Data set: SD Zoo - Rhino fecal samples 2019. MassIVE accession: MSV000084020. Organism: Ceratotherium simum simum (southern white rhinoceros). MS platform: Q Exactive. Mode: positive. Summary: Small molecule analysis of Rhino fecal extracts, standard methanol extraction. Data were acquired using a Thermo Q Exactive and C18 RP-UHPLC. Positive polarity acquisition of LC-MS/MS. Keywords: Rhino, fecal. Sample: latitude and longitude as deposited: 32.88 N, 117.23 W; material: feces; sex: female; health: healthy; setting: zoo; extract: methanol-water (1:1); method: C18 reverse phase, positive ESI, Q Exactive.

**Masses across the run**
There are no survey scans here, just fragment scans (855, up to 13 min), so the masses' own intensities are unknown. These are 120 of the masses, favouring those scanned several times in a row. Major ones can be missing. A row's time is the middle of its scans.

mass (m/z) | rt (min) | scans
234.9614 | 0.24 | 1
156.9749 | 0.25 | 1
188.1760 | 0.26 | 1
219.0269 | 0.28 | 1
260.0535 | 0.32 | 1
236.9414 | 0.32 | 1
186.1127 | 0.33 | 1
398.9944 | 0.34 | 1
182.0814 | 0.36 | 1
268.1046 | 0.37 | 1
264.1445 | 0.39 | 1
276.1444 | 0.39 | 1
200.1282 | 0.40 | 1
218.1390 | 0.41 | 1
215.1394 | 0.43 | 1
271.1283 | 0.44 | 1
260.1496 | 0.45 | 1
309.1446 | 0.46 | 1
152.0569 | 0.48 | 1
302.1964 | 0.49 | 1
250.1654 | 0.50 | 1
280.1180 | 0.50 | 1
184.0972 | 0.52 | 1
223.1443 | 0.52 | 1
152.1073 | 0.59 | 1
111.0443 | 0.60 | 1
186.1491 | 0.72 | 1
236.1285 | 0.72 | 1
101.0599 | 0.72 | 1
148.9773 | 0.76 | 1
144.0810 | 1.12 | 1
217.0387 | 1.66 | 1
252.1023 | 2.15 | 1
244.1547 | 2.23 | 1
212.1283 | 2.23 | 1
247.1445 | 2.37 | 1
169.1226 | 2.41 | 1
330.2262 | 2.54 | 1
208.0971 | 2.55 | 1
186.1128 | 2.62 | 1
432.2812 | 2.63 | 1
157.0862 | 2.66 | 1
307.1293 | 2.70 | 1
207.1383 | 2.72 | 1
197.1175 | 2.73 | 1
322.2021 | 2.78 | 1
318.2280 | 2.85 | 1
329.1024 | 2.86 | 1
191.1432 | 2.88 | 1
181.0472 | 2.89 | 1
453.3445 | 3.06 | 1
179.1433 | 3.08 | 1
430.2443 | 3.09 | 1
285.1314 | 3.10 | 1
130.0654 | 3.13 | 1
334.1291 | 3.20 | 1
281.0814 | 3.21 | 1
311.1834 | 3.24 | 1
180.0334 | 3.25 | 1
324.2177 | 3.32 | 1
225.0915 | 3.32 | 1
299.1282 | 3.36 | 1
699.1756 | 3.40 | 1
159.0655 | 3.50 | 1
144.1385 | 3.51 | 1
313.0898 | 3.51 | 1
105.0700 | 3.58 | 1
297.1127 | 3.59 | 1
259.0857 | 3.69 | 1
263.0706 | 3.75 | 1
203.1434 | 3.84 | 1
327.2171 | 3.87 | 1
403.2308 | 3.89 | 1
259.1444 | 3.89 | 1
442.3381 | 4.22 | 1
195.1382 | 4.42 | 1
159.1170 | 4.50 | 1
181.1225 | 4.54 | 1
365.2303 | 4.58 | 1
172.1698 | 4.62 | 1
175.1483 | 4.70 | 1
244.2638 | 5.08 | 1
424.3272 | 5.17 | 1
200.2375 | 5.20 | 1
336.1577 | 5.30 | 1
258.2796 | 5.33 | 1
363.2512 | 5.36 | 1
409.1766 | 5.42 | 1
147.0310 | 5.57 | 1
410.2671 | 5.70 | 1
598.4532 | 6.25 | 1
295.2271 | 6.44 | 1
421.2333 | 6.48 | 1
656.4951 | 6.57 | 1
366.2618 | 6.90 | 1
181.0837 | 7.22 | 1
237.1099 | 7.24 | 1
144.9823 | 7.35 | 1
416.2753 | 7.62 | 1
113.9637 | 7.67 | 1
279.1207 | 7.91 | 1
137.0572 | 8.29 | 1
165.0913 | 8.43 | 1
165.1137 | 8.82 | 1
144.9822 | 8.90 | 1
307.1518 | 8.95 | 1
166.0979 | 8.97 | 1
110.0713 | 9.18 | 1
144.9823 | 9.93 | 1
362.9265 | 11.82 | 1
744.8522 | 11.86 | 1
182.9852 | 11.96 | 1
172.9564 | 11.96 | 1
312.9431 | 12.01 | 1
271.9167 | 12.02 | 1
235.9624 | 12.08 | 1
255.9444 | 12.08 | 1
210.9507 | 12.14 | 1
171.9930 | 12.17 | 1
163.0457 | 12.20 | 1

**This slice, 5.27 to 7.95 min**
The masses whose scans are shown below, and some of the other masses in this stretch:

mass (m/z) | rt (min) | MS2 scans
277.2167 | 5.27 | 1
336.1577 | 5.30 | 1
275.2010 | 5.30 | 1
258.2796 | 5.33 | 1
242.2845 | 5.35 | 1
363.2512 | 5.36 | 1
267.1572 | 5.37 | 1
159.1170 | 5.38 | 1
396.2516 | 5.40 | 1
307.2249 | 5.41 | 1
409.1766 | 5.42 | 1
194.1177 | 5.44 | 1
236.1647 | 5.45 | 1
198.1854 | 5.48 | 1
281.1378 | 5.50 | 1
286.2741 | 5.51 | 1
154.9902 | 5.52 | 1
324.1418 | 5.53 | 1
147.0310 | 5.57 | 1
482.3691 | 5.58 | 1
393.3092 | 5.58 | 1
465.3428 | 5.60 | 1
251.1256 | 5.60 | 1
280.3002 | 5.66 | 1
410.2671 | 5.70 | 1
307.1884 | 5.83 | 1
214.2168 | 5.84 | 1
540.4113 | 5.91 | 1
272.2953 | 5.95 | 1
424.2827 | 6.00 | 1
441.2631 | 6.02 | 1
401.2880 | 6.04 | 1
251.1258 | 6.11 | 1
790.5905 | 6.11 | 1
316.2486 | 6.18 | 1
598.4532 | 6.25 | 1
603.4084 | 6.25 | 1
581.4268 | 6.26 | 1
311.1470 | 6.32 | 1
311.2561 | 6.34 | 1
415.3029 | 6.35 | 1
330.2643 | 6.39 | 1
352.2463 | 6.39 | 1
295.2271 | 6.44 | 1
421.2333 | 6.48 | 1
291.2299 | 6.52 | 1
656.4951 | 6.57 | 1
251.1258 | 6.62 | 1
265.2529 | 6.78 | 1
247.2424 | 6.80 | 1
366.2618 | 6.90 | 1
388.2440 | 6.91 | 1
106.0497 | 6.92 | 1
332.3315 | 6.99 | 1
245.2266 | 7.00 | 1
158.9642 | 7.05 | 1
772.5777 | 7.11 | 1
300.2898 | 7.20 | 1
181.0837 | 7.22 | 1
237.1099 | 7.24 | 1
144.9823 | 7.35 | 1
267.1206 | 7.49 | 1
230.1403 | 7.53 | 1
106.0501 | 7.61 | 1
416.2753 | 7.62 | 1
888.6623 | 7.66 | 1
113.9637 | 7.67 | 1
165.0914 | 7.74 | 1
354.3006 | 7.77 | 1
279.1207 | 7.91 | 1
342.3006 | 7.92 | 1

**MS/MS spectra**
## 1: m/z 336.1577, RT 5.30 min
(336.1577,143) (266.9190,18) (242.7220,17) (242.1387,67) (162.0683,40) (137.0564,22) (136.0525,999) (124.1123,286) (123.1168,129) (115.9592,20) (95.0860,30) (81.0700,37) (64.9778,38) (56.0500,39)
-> Best ion formula, uncertain: C15H27ClNO5+. (p = 0.50).
Candidates for C15H26ClNO5 [M+H]+, with the chance of each:
CC1(C)CC(OC(=O)CCC(=O)O)CC(C)(C)N1OCCCl (in silico) 15%
not listed 85%
Assigned peaks:
123.1168: C9H15+
124.1123: C8H14N+
136.0525: C5H11ClNO+
242.1387: C12H20NO4+ (C3H7ClO lost)
336.1577: C15H27ClNO5+ (precursor)

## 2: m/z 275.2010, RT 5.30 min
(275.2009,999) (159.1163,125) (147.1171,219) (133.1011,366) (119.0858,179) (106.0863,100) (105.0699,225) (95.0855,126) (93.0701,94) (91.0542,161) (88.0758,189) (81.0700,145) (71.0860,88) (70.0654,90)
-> By mass alone: 147.1171 C11H15+, 133.1011 C10H13+, 119.0858 C9H11+, 105.0699 C8H9+, 95.0855 C7H11+, 93.0701 C7H9+, 91.0542 C7H7+, 81.0700 C6H9+, 71.0860 C5H11+, 70.0654 C4H8N+.

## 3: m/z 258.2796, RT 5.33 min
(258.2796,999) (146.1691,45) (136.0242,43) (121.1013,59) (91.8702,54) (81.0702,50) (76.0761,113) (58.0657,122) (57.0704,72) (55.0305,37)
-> Composition C16H36NO+; not identified further. (p = 0.98).
Candidates for C16H35NO [M+H]+, with the chance of each:
1-(tridecylamino)propan-2-ol, CCCCCCCCCCCCCNCC(C)O 12%
not listed 88%
Assigned peaks:
57.0704: C4H9+
58.0657: C3H8N+
76.0761: C3H10NO+
81.0702: C6H9+
258.2796: C16H36NO+ (precursor)

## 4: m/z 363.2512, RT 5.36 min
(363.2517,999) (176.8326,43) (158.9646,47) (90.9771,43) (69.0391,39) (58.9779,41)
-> Best ion formula, uncertain: C20H36NaO4+.

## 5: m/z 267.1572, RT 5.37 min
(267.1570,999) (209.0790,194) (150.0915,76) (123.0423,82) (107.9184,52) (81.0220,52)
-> Likely formula C13H24O4 ([M+Na]+, ion C13H24NaO4+). (p = 0.71).
Assigned peaks:
123.0423: C5H8NaO2+
209.0790: C9H14NaO4+ (C4H10 lost)
267.1570: C13H24NaO4+ (precursor)

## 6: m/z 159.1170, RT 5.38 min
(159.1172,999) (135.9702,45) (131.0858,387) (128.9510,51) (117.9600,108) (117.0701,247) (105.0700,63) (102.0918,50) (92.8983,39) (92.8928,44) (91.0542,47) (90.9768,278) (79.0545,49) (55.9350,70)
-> Composition C12H15+; not identified further. This scan alone may not settle the call. (p = 0.94).
Assigned peaks:
79.0545: C6H7+ (C6H8 lost)
91.0542: C7H7+ (C5H8 lost)
105.0700: C8H9+ (C4H6 lost)
117.0701: C9H9+ (C3H6 lost)
131.0858: C10H11+ (C2H4 lost)
159.1172: C12H15+ (precursor)

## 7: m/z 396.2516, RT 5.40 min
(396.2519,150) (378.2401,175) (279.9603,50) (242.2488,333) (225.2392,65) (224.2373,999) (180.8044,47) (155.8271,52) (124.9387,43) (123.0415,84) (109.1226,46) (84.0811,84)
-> Likely formula C18H38NO6P ([M+H]+, ion C18H39NO6P+). (p = 0.80).
Assigned peaks:
84.0811: C5H10N+
224.2373: C15H30N+
242.2488: C15H32NO+
378.2401: C18H37NO5P+ (H2O lost)
396.2519: C18H39NO6P+ (precursor)

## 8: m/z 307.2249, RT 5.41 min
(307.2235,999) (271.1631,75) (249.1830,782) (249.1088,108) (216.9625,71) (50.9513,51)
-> Likely formula C17H32O3 ([M+Na]+, ion C17H32NaO3+). (p = 0.71).
Candidates for C17H32O3 [M+Na]+, with the chance of each:
2-tetradecyloxirane-2-carboxylic acid, CCCCCCCCCCCCCCC1(C(=O)O)CO1 28%
4-oxoheptadecanoic acid, CCCCCCCCCCCCCC(=O)CCC(=O)O 3%
not listed 69%
Assigned peaks:
249.1830: C14H26NaO2+ (C3H6O lost)
307.2235: C17H32NaO3+ (precursor)

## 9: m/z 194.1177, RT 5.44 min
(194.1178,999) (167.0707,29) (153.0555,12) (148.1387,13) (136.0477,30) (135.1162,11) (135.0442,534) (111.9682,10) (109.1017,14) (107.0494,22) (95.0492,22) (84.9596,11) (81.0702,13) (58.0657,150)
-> [M]+ of C11H16NO2; best candidate, uncertain: (4-carboxyphenyl)methyl-trimethylazanium, C[N+](C)(C)Cc1ccc(C(=O)O)cc1. (p = 0.56).
Candidates for C11H16NO2 [M]+, with the chance of each:
(4-carboxyphenyl)methyl-trimethylazanium, C[N+](C)(C)Cc1ccc(C(=O)O)cc1 56%
(3-carboxyphenyl)methyl-trimethylazanium, C[N+](C)(C)Cc1cccc(C(=O)O)c1 6%
not listed 38%
Assigned peaks:
58.0657: C3H8N+
95.0492: C6H7O+ (C5H9NO lost)
107.0494: C7H7O+ (C4H9NO lost)
135.0442: C8H7O2+ (C3H9N lost)
194.1178: C11H16NO2+ (precursor)

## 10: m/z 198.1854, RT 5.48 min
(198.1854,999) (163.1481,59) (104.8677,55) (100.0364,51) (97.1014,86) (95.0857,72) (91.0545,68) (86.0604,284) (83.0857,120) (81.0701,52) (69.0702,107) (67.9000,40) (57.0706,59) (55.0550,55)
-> Likely formula C12H23NO ([M+H]+, ion C12H24NO+). (p = 0.94).
Assigned peaks:
55.0550: C4H7+
57.0706: C4H9+
69.0702: C5H9+
81.0701: C6H9+
83.0857: C6H11+
86.0604: C4H8NO+
91.0545: C7H7+
95.0857: C7H11+
97.1014: C7H13+
163.1481: C12H19+ (H2O + NH3 lost)
198.1854: C12H24NO+ (precursor)

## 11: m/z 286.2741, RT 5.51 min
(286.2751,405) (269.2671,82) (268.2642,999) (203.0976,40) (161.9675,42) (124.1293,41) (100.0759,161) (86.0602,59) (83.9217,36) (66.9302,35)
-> Likely formula C17H35NO2 ([M+H]+, ion C17H36NO2+). (p = 0.87).
Assigned peaks:
86.0602: C4H8NO+
100.0759: C5H10NO+
268.2642: C17H34NO+ (H2O lost)
286.2751: C17H36NO2+ (precursor)

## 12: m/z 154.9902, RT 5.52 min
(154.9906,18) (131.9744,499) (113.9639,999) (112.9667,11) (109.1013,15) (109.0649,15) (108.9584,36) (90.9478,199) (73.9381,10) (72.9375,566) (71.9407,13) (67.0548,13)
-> Likely inorganic or metal-containing ion. (p = 0.80)

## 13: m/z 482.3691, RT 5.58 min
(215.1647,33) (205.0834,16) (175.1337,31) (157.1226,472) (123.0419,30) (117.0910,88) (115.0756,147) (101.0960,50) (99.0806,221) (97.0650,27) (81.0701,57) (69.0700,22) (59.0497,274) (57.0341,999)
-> Likely formula C24H48O8 ([M+NH4]+, ion C24H52NO8+). (p = 0.88).
Candidates for C24H48O8 [M+NH4]+, with the chance of each:
C=CCOCC(C)OCC(C)OCC(C)OCC(C)OCC(C)OCC(C)OCC(C)O (in silico) 22%
not listed 78%
Assigned peaks:
57.0341: C3H5O+
59.0497: C3H7O+
81.0701: C6H9+
99.0806: C6H11O+
101.0960: C6H13O+
115.0756: C6H11O2+
117.0910: C6H13O2+
157.1226: C9H17O2+

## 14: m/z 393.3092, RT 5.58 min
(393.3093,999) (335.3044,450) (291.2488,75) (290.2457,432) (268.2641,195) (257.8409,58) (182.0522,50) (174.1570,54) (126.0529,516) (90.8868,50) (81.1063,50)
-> [M+Na]+ of C21H42N2O3; probably Myristamidopropyl betaine, CCCCCCCCCCCCCC(=O)NCCC[N+](C)(C)CC(=O)[O-] or a near isomer. (p = 0.73). Class: Carboxylic acids and derivatives.
Assigned peaks:
126.0529: C4H9NNaO2+
268.2641: C17H34NO+
290.2457: C17H33NNaO+
335.3044: C19H40N2NaO+ (C2H2O2 lost)
393.3093: C21H42N2NaO3+ (precursor)

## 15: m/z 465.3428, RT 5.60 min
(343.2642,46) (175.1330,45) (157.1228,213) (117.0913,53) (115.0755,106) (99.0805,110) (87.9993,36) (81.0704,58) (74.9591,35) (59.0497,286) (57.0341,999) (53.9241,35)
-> Appears at about the same time as scan 13, and together they fit one molecule, C24H48O8, as [M+NH4]+ there and [M+H]+ here. The ion is then C24H49O8+.
Candidates, with the chance of each:
C=CCOCC(C)OCC(C)OCC(C)OCC(C)OCC(C)OCC(C)OCC(C)O as [M+H]+ (in silico) 16%
PPG (8), CC(O)COC(C)COC(C)COC(C)COC(C)COC(C)COC(C)COC(C)CO as [M+H-H2O]+ 10%
not listed 74%
Assigned peaks:
57.0341: C3H5O+
59.0497: C3H7O+
81.0704: C6H9+
99.0805: C6H11O+
115.0755: C6H11O2+
117.0913: C6H13O2+
157.1228: C9H17O2+
175.1330: C9H19O3+

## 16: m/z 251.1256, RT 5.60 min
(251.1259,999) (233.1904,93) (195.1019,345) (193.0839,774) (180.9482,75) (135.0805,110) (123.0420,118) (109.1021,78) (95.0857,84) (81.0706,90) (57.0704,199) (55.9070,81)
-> Best ion formula, uncertain: C12H20NaO4+. (p = 0.85).
Candidates for C12H20O4 [M+Na]+, with the chance of each:
CCC1OC(C)(C)OC2C(C)C(=O)OC12C 12%
ethyl 2-acetyloxyoct-2-enoate, CCCCCC=C(OC(C)=O)C(=O)OCC 4%
not listed 84%
Assigned peaks:
57.0704: C4H9+
81.0706: C6H9+
95.0857: C7H11+
109.1021: C8H13+
123.0420: C5H8NaO2+
135.0805: C9H11O+
193.0839: C9H14NaO3+ (C3H6O lost)
195.1019: C11H15O3+
251.1259: C12H20NaO4+ (precursor)

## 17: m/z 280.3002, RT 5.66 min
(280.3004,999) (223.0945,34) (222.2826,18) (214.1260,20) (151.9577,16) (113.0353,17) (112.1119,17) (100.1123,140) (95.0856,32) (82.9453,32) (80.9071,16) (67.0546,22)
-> Composition C19H38N+; not identified further. (p = 0.95).
Candidates for C19H37N [M+H]+, with the chance of each:
3-nonyl-5-propyl-2,3,5,6,7,8-hexahydro-1H-pyrrolizine, CCCCCCCCCC1CCC2CCC(CCC)N12 12%
not listed 88%
Assigned peaks:
67.0546: C5H7+
95.0856: C7H11+
100.1123: C6H14N+
112.1119: C7H14N+
280.3004: C19H38N+ (precursor)

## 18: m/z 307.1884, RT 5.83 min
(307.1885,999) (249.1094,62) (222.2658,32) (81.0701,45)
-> Composition C16H28NaO4+; not identified further. (p = 0.92).
Assigned peaks:
81.0701: C6H9+
249.1094: C12H18NaO4+ (C4H10 lost)
307.1885: C16H28NaO4+ (precursor)

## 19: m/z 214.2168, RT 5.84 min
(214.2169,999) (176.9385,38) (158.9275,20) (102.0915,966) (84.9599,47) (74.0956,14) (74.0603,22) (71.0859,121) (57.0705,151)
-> Likely formula C13H27NO ([M+H]+, ion C13H28NO+). (p = 1.00).
Candidates for C13H27NO [M+H]+, with the chance of each:
N-octylpentanamide, CCCCCCCCNC(=O)CCCC 10%
not listed 90%
Assigned peaks:
57.0705: C4H9+
71.0859: C5H11+
102.0915: C5H12NO+
214.2169: C13H28NO+ (precursor)

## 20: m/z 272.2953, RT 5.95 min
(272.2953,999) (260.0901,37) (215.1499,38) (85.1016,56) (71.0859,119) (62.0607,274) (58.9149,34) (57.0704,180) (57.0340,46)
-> Composition C17H38NO+; not identified further. (p = 1.00).
Assigned peaks:
57.0340: C3H5O+
57.0704: C4H9+
62.0607: C2H8NO+
71.0859: C5H11+
85.1016: C6H13+
272.2953: C17H38NO+ (precursor)

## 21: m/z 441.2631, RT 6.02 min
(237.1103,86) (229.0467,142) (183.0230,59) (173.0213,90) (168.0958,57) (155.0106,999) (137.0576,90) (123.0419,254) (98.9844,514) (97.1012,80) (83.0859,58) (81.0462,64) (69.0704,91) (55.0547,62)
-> A weak lead: LPG O-14:1, C20H41O8P, [M+H]+. (p = 0.61).
Assigned peaks:
55.0547: C4H7+
69.0704: C5H9+
83.0859: C6H11+
97.1012: C7H13+
98.9844: H4O4P+
155.0106: C3H8O5P+
173.0213: C3H10O6P+
229.0467: C6H14O7P+

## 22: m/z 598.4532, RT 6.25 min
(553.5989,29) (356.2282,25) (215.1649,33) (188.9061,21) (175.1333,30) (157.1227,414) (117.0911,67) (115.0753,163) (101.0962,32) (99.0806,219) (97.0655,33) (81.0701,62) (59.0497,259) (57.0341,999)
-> Likely formula C30H60O10 ([M+NH4]+, ion C30H64NO10+). (p = 0.95). Class: Organooxygen compounds.
Candidates for C30H60O10 [M+NH4]+, with the chance of each:
C=CCOCC(C)OCC(C)OCC(C)OCC(C)OCC(C)OCC(C)OCC(C)OCC(C)OCC(C)O (in silico) 18%
C=CCOC(C)COC(C)COC(C)COC(C)COC(C)COC(C)COC(C)COC(C)COC(C)CO (in silico) 5%
not listed 77%
Assigned peaks:
57.0341: C3H5O+
59.0497: C3H7O+
81.0701: C6H9+
99.0806: C6H11O+
115.0753: C6H11O2+
117.0911: C6H13O2+
157.1227: C9H17O2+

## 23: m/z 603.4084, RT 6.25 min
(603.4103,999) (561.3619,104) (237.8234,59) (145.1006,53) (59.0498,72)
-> Elutes with scan 22, and the two masses fit one molecule, C30H60O10, as [M+NH4]+ there and [M+Na]+ here. The ion is then C30H60NaO10+.
Assigned peaks:
59.0498: C3H7O+
145.1006: C11H13+
561.3619: C27H54NaO10+ (C3H6 lost)
603.4103: C30H60NaO10+ (precursor)

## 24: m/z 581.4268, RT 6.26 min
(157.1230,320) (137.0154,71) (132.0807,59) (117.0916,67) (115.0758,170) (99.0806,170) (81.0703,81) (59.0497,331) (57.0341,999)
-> Appears at about the same time as scan 22, and the two masses fit one molecule, C30H60O10, as [M+NH4]+ there and [M+H]+ here. So this ion is probably C30H61O10+.
Assigned peaks:
57.0341: C3H5O+
59.0497: C3H7O+
81.0703: C6H9+
99.0806: C6H11O+
115.0758: C6H11O2+
117.0916: C6H13O2+
157.1230: C9H17O2+

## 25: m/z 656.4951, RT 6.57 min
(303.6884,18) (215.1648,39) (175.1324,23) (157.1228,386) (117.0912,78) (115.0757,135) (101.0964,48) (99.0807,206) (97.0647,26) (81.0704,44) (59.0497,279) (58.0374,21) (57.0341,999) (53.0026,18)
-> Likely formula C33H66O11 ([M+NH4]+, ion C33H70NO11+). (p = 0.96). Class: Organooxygen compounds.
Candidates for C33H66O11 [M+NH4]+, with the chance of each:
C=CCOCC(C)OCC(C)OCC(C)OCC(C)OCC(C)OCC(C)OCC(C)OCC(C)OCC(C)OCC(C)O (in silico) 10%
C=CCOC(C)COC(C)COC(C)COC(C)COC(C)COC(C)COC(C)COC(C)COC(C)COC(C)CO (in silico) 8%
CCC(C)(C)C(=O)OCC(C)OCC(C)OCC(C)OCC(C)OCC(C)OCC(C)OCC(C)OCC(C)OCC(C)O 3%
C=CCOCCCOCCCOCCCOCCCOCCCOCCCOCCCOCCCOCCCOCC(C)O 3%
not listed 76%
Assigned peaks:
57.0341: C3H5O+
59.0497: C3H7O+
81.0704: C6H9+
99.0807: C6H11O+
101.0964: C6H13O+
115.0757: C6H11O2+
117.0912: C6H13O2+
157.1228: C9H17O2+

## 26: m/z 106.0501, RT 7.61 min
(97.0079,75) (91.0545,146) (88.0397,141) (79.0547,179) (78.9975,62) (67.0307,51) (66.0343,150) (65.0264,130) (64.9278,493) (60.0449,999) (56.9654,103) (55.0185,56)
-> Best ion formula, uncertain: C3H8NO3+. This spectrum alone may not be enough to confirm it.

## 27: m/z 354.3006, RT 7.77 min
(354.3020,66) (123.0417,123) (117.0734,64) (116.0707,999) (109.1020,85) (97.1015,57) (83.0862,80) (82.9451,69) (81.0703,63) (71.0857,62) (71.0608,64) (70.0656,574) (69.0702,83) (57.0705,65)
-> Composition C21H40NO3+; not identified further. (p = 1.00). Class: Carboxylic acids and derivatives.
Assigned peaks:
57.0705: C4H9+
69.0702: C5H9+
70.0656: C4H8N+
71.0857: C5H11+
81.0703: C6H9+
83.0862: C6H11+
97.1015: C7H13+
109.1020: C8H13+
116.0707: C5H10NO2+
354.3020: C21H40NO3+ (precursor)

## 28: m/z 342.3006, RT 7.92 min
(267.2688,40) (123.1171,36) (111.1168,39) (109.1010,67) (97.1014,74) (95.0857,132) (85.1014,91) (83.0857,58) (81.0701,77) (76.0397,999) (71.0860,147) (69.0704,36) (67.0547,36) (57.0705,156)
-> C20H39NO3, seen as [M+H]+. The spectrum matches N-Stearoylglycine, CCCCCCCCCCCCCCCCCC(=O)NCC(=O)O (MSI level 2). Chain, branch and double-bond positions are not determined.
Assigned peaks:
57.0705: C4H9+
67.0547: C5H7+
69.0704: C5H9+
71.0860: C5H11+
76.0397: C2H6NO2+
81.0701: C6H9+
83.0857: C6H11+
85.1014: C6H13+
95.0857: C7H11+
97.1014: C7H13+
109.1010: C8H13+
111.1168: C8H15+
123.1171: C9H15+
267.2688: C18H35O+ (C2H5NO2 lost)

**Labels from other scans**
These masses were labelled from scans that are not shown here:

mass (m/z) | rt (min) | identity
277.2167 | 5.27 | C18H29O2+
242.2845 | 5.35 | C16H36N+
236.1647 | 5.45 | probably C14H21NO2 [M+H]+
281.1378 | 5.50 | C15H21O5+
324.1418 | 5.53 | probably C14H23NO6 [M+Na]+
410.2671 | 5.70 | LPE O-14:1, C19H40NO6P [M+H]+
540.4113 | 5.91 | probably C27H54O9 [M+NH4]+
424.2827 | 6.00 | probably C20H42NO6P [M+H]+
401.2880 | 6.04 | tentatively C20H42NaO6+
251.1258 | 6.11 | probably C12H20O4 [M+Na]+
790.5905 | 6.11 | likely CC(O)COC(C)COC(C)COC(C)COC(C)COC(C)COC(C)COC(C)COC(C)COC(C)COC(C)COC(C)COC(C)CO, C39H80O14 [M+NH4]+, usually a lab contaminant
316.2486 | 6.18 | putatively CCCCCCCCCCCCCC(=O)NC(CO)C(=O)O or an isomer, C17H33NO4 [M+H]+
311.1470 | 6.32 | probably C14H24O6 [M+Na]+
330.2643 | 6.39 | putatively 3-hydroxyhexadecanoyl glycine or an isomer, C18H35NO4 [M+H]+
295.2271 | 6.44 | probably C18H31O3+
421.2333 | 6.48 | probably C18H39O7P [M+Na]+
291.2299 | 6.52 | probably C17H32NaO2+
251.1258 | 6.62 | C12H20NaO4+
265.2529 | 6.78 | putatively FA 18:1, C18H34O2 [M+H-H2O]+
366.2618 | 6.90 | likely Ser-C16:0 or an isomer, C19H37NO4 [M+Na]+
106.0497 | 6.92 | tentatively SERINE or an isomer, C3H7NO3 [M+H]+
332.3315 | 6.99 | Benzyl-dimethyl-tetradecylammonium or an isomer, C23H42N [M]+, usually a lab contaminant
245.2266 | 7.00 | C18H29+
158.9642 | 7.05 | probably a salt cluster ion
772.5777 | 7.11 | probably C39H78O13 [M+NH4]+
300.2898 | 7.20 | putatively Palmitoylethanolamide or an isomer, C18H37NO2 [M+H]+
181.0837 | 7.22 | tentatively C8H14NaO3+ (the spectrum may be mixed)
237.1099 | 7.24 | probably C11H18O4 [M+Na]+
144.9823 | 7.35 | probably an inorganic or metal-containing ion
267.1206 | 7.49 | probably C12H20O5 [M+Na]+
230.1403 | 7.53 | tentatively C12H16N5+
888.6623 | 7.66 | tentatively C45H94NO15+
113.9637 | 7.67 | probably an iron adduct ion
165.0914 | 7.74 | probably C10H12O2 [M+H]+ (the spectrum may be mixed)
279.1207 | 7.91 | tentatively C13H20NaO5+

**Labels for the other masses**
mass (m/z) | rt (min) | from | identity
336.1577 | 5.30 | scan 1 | tentatively C15H27ClNO5+
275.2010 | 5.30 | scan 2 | unassigned
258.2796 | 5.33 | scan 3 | C16H36NO+
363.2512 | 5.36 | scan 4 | tentatively C20H36NaO4+
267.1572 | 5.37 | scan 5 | probably C13H24O4 [M+Na]+
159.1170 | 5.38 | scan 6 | probably C12H15+
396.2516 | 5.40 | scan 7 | probably C18H38NO6P [M+H]+
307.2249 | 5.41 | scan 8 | probably C17H32O3 [M+Na]+
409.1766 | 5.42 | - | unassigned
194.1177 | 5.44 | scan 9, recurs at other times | tentatively (4-carboxyphenyl)methyl-trimethylazanium, C11H16NO2 [M]+, usually a lab contaminant (perhaps background, or a peak's tail)
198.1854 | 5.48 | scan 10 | probably C12H23NO [M+H]+
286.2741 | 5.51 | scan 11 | probably C17H35NO2 [M+H]+
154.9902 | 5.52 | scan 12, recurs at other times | probably an inorganic or metal-containing ion (perhaps background, or a peak's tail)
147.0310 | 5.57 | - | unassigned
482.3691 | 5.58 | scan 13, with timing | probably [M+NH4]+ of the molecule that gives 465.3428 (C24H48O8)
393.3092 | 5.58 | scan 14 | likely Myristamidopropyl betaine or an isomer, C21H42N2O3 [M+Na]+, usually a lab contaminant
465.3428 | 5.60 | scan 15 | probably C24H48O8 [M+H]+
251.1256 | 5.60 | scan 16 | tentatively C12H20NaO4+
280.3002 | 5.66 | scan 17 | C19H38N+
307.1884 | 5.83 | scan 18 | C16H28NaO4+
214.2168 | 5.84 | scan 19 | probably C13H27NO [M+H]+
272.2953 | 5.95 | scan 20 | C17H38NO+
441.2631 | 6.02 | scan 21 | tentatively LPG O-14:1, C20H41O8P [M+H]+
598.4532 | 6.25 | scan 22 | probably C30H60O10 [M+NH4]+
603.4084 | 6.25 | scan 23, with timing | probably [M+Na]+ of the molecule that gives 598.4532 (C30H60O10)
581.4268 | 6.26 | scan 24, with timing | probably [M+H]+ of the molecule that gives 598.4532 (C30H60O10)
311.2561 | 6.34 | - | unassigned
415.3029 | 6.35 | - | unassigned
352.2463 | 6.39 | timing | probably [M+Na]+ of the molecule that gives 330.2643 (putatively 3-hydroxyhexadecanoyl glycine or an isomer)
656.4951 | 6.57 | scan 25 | probably C33H66O11 [M+NH4]+
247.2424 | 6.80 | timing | probably [M+H-2H2O]+ of the molecule that gives 265.2529 (putatively FA 18:1)
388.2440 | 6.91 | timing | probably [M+2Na-H]+ of the molecule that gives 366.2618 (likely Ser-C16:0 or an isomer)
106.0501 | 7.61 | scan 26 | tentatively C3H8NO3+
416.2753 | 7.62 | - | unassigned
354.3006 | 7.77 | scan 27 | C21H40NO3+
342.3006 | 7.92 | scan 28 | putatively N-Stearoylglycine or an isomer, C20H39NO3 [M+H]+

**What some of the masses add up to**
- At 5.60 min, 2 masses probably come from one molecule, C24H48O8: 465.3428 [M+H]+ and 482.3691 [M+NH4]+.
- At 6.25 min, 3 masses probably come from one molecule, C30H60O10: 598.4532 [M+NH4]+, 581.4268 [M+H]+ and 603.4084 [M+Na]+.
- At 6.39 min, 2 masses probably come from one molecule, putatively 3-hydroxyhexadecanoyl glycine or an isomer (C18H35NO4): 330.2643 [M+H]+ and 352.2463 [M+Na]+.
- At 6.78 min, 2 masses probably come from one molecule, putatively FA 18:1 (C18H34O2): 265.2529 [M+H-H2O]+ and 247.2424 [M+H-2H2O]+.
- At 6.90 min, 2 masses probably come from one molecule, likely Ser-C16:0 or an isomer (C19H37NO4): 366.2618 [M+Na]+ and 388.2440 [M+2Na-H]+.